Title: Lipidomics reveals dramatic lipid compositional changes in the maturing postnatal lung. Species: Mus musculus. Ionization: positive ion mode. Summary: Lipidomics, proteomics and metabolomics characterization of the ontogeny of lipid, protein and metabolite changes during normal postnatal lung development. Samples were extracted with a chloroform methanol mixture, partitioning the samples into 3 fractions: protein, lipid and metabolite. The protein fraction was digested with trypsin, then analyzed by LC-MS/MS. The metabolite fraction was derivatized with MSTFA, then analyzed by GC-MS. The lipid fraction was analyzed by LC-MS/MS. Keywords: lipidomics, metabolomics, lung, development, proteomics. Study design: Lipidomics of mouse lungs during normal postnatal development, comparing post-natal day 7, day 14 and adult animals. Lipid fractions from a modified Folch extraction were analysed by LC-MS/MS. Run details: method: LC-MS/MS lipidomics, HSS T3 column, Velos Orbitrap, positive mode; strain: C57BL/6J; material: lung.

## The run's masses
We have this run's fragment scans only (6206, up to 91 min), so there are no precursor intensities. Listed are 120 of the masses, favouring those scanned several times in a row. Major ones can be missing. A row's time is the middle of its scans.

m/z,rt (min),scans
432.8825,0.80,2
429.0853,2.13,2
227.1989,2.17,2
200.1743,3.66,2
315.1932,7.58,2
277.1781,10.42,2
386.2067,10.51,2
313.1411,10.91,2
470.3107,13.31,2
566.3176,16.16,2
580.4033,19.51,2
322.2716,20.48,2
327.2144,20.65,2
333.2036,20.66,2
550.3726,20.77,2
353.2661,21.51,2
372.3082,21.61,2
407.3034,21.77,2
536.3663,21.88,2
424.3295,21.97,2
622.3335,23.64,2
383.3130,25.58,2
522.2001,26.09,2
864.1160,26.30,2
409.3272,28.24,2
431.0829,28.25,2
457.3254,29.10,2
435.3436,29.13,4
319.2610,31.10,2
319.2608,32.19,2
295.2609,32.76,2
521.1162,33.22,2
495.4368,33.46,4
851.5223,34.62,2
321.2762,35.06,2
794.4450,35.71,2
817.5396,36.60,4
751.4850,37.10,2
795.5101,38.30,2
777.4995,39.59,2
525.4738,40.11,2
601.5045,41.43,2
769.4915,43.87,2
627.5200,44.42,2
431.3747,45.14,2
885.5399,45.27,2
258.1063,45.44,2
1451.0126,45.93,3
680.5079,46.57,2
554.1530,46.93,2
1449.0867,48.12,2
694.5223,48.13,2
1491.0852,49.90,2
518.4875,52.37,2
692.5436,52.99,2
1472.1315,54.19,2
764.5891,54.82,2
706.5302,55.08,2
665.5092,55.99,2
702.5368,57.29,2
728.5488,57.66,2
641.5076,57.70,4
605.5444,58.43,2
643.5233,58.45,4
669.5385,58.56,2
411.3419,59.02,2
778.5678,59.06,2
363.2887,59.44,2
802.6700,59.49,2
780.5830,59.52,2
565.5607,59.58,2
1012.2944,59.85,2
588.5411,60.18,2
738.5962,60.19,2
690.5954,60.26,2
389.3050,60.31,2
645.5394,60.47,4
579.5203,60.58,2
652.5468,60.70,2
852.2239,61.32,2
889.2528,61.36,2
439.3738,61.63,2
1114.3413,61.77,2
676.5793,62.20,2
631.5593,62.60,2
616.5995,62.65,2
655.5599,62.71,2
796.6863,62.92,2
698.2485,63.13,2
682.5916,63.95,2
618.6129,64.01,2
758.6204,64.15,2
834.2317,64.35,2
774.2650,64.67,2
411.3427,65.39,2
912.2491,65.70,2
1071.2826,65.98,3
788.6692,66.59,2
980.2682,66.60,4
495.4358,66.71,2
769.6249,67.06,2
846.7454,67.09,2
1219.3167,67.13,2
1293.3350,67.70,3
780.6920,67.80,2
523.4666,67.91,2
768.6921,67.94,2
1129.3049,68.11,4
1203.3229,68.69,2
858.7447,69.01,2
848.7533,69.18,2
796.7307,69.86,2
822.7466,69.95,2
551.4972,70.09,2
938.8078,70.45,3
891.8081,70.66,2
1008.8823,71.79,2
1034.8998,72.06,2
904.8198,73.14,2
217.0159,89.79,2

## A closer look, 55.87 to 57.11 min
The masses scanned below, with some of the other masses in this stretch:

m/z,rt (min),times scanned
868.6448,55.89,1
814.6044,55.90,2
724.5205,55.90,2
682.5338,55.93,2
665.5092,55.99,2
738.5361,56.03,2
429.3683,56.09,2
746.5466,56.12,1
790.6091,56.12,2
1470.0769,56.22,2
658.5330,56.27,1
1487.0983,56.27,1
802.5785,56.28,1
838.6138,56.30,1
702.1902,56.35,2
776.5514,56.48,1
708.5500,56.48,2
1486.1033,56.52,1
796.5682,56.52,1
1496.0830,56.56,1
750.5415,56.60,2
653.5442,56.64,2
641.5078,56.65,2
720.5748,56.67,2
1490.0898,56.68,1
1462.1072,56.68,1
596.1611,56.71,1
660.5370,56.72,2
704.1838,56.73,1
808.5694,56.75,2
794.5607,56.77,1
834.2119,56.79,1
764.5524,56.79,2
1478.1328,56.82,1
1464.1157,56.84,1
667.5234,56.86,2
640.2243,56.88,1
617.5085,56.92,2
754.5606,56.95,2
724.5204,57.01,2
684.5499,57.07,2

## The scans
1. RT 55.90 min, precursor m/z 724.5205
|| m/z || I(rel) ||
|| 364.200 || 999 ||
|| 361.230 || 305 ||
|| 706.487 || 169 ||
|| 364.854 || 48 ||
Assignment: Composition C41H75NO7P+; not identified further. This scan alone may not settle the call.
Peak assignments: 364.200 C20H31NO3P+ | 706.487 C41H71O7P+•

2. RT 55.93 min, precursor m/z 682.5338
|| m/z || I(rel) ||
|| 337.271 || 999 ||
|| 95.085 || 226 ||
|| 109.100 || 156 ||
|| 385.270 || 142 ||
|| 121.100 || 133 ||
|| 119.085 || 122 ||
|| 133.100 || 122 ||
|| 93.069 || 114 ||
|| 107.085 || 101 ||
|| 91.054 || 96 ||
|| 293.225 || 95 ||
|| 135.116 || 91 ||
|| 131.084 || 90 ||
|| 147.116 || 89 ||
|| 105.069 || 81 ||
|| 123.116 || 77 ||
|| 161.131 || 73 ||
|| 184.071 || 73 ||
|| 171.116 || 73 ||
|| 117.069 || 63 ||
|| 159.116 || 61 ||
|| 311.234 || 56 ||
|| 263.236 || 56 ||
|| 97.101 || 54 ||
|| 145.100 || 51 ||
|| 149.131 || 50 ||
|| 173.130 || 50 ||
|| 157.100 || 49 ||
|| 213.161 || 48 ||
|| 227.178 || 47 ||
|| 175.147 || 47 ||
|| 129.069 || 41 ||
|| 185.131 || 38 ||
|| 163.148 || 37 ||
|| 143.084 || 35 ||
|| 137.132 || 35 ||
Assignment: Tentative composition C43H72NO5+.
Peak assignments: 91.054 C7H7+ | 93.069 C7H9+ | 95.085 C7H11+ | 97.101 C7H13+ | 105.069 C8H9+ | 107.085 C8H11+ | 109.100 C8H13+ | 117.069 C9H9+ | 119.085 C9H11+ | 121.100 C9H13+ | 123.116 C9H15+ | 129.069 C10H9+ | 131.084 C10H11+ | 133.100 C10H13+ | 135.116 C10H15+ | 145.100 C11H13+ | 147.116 C11H15+ | 149.131 C11H17+ | 157.100 C12H13+ | 159.116 C12H15+ | 161.131 C12H17+ | 171.116 C13H15+ | 175.147 C13H19+ | 213.161 C16H21+ | 227.178 C17H23+ | 263.236 C18H31O+ | 293.225 C22H29+ | 311.234 C22H31O+ | 337.271 C21H37O3+ | 385.270 C25H37O3+

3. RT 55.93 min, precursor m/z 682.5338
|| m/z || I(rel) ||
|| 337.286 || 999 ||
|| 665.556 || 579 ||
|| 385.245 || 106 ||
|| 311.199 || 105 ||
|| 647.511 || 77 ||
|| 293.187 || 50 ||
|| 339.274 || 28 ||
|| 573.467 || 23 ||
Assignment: Tentative composition C43H72NO5+.
Peak assignments: 293.187 C21H25O+ | 311.199 C21H27O2+ | 337.286 C25H37+

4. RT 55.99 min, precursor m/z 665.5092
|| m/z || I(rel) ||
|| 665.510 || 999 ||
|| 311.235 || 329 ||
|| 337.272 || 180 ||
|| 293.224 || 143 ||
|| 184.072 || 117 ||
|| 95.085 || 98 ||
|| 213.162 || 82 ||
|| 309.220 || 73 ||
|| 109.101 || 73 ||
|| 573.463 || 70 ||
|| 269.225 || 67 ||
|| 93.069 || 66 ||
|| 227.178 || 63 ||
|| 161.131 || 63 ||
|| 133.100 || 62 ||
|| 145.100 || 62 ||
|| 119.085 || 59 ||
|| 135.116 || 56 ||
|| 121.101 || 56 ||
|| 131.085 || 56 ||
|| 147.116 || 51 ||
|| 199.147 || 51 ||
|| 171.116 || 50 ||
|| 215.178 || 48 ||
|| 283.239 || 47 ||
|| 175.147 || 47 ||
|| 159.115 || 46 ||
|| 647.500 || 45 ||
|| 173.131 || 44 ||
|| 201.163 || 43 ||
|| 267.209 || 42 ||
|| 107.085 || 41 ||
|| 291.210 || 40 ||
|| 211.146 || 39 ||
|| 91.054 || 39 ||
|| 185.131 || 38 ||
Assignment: Level 3: related to DG 40:6, with -H4 (-4.0313 Da). Ion C43H69O5+, neutral C43H68O5. Suggests four fewer hydrogens (two more double bonds or rings). The link is tentative.
Peak assignments: 91.054 C7H7+ | 93.069 C7H9+ | 95.085 C7H11+ | 109.101 C8H13+ | 119.085 C9H11+ | 121.101 C9H13+ | 131.085 C10H11+ | 133.100 C10H13+ | 135.116 C10H15+ | 145.100 C11H13+ | 147.116 C11H15+ | 159.115 C12H15+ | 161.131 C12H17+ | 171.116 C13H15+ | 173.131 C13H17+ | 175.147 C13H19+ | 185.131 C14H17+ | 199.147 C15H19+ | 201.163 C15H21+ | 211.146 C16H19+ | 213.162 C16H21+ | 215.178 C16H23+ | 227.178 C17H23+ | 267.209 C20H27+ | 269.225 C20H29+ | 283.239 C21H31+ | 293.224 C22H29+ | 311.235 C22H31O+ | 337.272 C21H37O3+ | 647.500 C43H67O4+ | 665.510 C43H69O5+ (precursor)

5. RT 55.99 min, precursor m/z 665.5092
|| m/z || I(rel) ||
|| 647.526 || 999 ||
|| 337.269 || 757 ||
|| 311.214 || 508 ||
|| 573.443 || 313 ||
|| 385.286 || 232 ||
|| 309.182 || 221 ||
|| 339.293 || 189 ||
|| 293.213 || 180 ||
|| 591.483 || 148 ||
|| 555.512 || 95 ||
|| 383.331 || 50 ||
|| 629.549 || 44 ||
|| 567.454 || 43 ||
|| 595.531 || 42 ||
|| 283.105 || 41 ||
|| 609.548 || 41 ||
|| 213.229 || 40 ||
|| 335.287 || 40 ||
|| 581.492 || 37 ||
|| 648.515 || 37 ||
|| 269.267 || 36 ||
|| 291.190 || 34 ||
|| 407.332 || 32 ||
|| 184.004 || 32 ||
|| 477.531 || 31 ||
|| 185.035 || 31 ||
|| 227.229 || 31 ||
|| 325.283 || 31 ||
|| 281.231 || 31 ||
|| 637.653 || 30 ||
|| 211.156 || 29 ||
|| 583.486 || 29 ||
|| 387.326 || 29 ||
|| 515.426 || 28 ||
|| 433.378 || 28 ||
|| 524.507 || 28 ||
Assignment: Composition C43H69O5+; not identified further. This scan alone may not settle the call. Much of the strong signal is not assigned to this ion.

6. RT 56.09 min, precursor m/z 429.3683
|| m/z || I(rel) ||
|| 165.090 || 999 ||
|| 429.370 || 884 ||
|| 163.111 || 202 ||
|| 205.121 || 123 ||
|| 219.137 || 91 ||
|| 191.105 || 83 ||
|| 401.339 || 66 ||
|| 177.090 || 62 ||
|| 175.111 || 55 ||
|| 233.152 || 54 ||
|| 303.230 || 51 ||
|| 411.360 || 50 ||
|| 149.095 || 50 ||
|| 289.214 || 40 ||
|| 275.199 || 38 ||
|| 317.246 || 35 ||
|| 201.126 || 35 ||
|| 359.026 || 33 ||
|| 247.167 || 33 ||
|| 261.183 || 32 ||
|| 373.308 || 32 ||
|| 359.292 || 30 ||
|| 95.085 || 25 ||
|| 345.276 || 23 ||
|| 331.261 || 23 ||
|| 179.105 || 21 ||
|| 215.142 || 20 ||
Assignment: Composition C29H49O2+; not identified further. Likely class: Prenol lipids.
Peak assignments: 149.095 C10H13O+ | 163.111 C11H15O+ | 165.090 C10H13O2+ | 175.111 C12H15O+ | 177.090 C11H13O2+ | 191.105 C12H15O2+ | 205.121 C13H17O2+ | 219.137 C14H19O2+ | 233.152 C15H21O2+ | 303.230 C20H31O2+ | 401.339 C27H45O2+ | 411.360 C29H47O+ | 429.370 C29H49O2+ (precursor)

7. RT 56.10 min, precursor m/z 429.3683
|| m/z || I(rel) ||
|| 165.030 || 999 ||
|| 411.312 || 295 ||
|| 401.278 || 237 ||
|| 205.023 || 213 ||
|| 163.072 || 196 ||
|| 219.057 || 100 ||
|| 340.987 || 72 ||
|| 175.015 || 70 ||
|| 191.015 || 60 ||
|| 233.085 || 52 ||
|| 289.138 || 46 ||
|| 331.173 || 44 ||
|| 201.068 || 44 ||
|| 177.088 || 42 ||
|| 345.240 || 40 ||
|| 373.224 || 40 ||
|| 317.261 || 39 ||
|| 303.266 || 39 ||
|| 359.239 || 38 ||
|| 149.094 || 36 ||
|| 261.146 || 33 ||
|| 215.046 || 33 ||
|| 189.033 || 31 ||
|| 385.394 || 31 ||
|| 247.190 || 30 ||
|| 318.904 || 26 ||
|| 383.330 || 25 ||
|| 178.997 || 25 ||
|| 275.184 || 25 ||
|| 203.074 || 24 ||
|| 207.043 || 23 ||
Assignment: Composition C29H49O2+; not identified further. This scan alone may not settle the call. Much of the strong signal is not assigned to this ion.

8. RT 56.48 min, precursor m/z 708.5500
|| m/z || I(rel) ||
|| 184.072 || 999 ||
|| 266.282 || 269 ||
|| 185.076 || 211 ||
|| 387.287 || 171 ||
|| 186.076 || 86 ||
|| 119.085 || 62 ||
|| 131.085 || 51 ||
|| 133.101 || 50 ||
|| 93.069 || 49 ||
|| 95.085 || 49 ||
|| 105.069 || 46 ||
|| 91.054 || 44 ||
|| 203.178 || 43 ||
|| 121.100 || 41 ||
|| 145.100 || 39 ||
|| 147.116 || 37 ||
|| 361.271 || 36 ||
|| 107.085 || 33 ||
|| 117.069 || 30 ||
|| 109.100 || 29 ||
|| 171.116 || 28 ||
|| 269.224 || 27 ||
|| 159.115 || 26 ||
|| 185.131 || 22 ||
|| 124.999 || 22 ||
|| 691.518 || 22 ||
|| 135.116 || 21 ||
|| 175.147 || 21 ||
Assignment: Formula candidates: C45H74NO5+, score 0.62. Top candidate: [M+NH4]+ of C45H70O5. If C45H74NO5+: fragments: 387.287 C25H39O3+, 266.282 C18H36N+, 203.178 C15H23+, 133.101 C10H13+, 131.085 C10H11+, 121.100 C9H13+, 119.085 C9H11+, 105.069 C8H9+, 95.085 C7H11+, 93.069 C7H9+, 91.054 C7H7+.

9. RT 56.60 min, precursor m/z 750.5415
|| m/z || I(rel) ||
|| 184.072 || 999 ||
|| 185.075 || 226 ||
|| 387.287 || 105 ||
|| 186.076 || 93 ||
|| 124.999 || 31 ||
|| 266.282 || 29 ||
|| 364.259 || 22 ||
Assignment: Tentative composition C43H77NO7P+. Likely class: Glycerophospholipids.
Peak assignments: 184.072 C5H15NO4P+ | 387.287 C25H39O3+

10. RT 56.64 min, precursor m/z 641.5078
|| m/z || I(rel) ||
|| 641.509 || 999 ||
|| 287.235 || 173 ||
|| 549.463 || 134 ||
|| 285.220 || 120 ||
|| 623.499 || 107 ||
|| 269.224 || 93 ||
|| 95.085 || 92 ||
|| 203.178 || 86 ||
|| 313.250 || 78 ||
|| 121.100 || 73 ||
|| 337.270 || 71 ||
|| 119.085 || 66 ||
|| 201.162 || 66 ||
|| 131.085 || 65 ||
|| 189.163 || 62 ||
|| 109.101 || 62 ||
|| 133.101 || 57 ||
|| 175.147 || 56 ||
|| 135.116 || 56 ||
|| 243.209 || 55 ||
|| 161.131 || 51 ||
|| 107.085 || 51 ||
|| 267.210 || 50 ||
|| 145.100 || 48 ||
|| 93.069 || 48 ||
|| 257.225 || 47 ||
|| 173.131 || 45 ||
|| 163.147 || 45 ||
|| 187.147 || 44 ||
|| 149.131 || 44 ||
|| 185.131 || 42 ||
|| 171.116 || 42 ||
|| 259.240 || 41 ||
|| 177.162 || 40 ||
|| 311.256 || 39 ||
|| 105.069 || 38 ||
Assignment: C41H69O5+; most likely C41H68O5 as [M+H]+. No structure assigned.
Peak assignments: 93.069 C7H9+ | 95.085 C7H11+ | 105.069 C8H9+ | 107.085 C8H11+ | 109.101 C8H13+ | 119.085 C9H11+ | 121.100 C9H13+ | 131.085 C10H11+ | 133.101 C10H13+ | 135.116 C10H15+ | 145.100 C11H13+ | 149.131 C11H17+ | 161.131 C12H17+ | 163.147 C12H19+ | 171.116 C13H15+ | 173.131 C13H17+ | 175.147 C13H19+ | 177.162 C13H21+ | 185.131 C14H17+ | 187.147 C14H19+ | 189.163 C14H21+ | 201.162 C15H21+ | 203.178 C15H23+ | 243.209 C18H27+ | 257.225 C19H29+ | 259.240 C19H31+ | 267.210 C20H27+ | 269.224 C20H29+ | 285.220 C20H29O+ | 287.235 C20H31O+ | 311.256 C19H35O3+ | 313.250 C22H33O+ | 337.270 C21H37O3+ | 549.463 C38H61O2+ | 623.499 C41H67O4+ | 641.509 C41H69O5+ (precursor)

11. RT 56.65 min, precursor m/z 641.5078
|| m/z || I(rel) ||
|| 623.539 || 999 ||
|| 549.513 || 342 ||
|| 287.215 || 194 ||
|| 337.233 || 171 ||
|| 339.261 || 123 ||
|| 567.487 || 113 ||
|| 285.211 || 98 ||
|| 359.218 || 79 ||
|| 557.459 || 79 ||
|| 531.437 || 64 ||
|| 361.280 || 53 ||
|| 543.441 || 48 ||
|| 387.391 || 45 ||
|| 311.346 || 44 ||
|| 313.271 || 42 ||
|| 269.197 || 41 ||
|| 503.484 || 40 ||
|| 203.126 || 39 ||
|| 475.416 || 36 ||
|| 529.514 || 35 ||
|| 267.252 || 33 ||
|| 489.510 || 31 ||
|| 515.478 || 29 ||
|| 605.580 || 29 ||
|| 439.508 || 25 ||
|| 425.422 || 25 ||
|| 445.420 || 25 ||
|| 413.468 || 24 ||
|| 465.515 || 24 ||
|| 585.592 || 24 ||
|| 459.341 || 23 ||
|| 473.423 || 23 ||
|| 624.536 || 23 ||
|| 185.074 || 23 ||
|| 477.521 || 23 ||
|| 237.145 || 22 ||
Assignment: Composition C41H69O5+; not identified further. This scan alone may not settle the call. Much of the strong signal is not assigned to this ion.

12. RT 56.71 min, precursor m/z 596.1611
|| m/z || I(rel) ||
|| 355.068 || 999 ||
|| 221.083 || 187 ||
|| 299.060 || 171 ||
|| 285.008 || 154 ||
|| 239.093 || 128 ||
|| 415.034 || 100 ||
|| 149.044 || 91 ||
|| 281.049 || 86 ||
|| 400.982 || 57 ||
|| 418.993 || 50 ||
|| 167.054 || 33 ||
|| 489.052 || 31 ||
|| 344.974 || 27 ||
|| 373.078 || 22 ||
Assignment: Reads as siloxane background ion.

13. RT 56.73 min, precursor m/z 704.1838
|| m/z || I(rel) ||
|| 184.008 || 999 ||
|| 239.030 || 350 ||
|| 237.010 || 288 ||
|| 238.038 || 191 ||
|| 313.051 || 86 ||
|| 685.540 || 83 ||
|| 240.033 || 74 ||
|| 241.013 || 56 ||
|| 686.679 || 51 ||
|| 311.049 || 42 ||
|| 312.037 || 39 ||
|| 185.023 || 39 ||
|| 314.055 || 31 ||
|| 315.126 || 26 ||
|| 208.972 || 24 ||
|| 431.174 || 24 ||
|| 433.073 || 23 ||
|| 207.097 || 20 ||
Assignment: Formula C29H32F3N3O14 ([M+H]+), rings plus double bonds: 14. No structure assigned.
Peak assignments: 184.008 C3H6NO8+

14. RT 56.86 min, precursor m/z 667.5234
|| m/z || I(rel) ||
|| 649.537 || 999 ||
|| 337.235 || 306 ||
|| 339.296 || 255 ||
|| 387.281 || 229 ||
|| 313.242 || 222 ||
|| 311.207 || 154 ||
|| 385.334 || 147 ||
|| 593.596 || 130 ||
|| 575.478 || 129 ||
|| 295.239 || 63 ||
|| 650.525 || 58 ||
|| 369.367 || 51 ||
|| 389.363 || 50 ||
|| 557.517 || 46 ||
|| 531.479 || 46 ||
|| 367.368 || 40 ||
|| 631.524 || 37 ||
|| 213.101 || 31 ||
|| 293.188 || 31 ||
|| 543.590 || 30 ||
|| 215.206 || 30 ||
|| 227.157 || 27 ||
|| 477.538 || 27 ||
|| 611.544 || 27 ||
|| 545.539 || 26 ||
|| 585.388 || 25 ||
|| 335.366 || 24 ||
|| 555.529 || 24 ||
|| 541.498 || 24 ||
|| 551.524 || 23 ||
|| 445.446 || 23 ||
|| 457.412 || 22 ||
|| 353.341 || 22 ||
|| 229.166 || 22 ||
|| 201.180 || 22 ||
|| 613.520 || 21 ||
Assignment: Tentative composition C43H71O5+. This scan alone may not settle the call. Much of the strong signal is not assigned to this ion.

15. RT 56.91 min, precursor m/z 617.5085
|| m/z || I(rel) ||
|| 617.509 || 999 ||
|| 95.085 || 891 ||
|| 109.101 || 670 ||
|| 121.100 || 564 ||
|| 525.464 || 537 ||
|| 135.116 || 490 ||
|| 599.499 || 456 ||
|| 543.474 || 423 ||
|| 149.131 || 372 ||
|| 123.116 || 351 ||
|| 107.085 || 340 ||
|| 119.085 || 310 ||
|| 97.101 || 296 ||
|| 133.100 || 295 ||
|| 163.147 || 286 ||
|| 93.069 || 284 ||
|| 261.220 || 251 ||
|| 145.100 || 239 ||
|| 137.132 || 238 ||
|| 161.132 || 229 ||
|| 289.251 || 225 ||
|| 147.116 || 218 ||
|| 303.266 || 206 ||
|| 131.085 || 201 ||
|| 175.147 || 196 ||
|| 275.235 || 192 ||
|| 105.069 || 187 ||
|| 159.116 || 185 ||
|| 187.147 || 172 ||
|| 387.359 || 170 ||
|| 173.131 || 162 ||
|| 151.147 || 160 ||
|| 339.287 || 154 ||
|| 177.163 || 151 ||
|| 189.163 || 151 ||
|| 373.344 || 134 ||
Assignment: Tentative composition C39H69O5+.
Peak assignments: 93.069 C7H9+ | 95.085 C7H11+ | 97.101 C7H13+ | 105.069 C8H9+ | 107.085 C8H11+ | 109.101 C8H13+ | 119.085 C9H11+ | 121.100 C9H13+ | 123.116 C9H15+ | 131.085 C10H11+ | 133.100 C10H13+ | 135.116 C10H15+ | 137.132 C10H17+ | 145.100 C11H13+ | 147.116 C11H15+ | 149.131 C11H17+ | 151.147 C11H19+ | 159.116 C12H15+ | 161.132 C12H17+ | 163.147 C12H19+ | 173.131 C13H17+ | 175.147 C13H19+ | 177.163 C13H21+ | 187.147 C14H19+ | 189.163 C14H21+ | 261.220 C18H29O+ | 275.235 C19H31O+ | 289.251 C20H33O+ | 303.266 C21H35O+ | 339.287 C21H39O3+ | 373.344 C26H45O+ | 387.359 C27H47O+ | 525.464 C36H61O2+ | 543.474 C36H63O3+ | 599.499 C39H67O4+ | 617.509 C39H69O5+ (precursor)

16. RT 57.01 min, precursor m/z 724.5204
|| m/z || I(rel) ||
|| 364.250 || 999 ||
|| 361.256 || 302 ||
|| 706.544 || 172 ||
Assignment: Composition C41H75NO7P+; not identified further. Likely class: Glycerophospholipids. This scan alone may not settle the call.

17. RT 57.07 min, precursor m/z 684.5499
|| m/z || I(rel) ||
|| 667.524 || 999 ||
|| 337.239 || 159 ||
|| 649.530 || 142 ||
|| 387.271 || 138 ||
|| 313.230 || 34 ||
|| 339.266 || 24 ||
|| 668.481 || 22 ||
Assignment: Reads as inorganic or metal-containing ion.

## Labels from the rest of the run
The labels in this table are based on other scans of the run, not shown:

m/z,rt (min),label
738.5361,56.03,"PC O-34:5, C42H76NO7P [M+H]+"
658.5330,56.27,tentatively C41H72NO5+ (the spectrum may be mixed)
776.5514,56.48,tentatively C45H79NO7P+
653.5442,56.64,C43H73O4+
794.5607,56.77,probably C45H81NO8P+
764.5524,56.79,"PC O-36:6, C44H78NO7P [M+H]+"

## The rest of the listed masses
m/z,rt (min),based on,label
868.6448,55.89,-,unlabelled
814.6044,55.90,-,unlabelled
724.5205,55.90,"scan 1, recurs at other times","probably C41H75NO7P+ (perhaps background, or a peak's tail)"
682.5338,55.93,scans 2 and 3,tentatively C43H72NO5+
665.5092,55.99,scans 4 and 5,C43H69O5+
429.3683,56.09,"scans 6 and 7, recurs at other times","C29H49O2+ (perhaps background, or a peak's tail)"
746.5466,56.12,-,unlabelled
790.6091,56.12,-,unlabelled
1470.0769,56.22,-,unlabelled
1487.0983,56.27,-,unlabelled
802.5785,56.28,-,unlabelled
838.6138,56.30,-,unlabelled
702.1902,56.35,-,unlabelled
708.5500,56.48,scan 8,unlabelled
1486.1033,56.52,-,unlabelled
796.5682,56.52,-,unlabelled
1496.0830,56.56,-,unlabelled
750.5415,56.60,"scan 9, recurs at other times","tentatively C43H77NO7P+ (perhaps background, or a peak's tail)"
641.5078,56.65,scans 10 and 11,probably C41H68O5 [M+H]+
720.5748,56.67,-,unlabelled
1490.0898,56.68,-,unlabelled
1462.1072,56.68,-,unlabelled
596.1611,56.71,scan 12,probably a siloxane background ion
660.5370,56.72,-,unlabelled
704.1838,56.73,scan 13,probably C29H32F3N3O14 [M+H]+
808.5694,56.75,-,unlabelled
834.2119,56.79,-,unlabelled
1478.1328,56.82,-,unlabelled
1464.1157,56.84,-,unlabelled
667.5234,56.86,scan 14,tentatively C43H71O5+ (the spectrum may be mixed)
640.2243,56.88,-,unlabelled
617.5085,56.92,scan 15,tentatively C39H69O5+
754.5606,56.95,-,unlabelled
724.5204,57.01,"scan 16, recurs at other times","probably C41H75NO7P+ (perhaps background, or a peak's tail)"
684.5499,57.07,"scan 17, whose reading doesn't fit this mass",unlabelled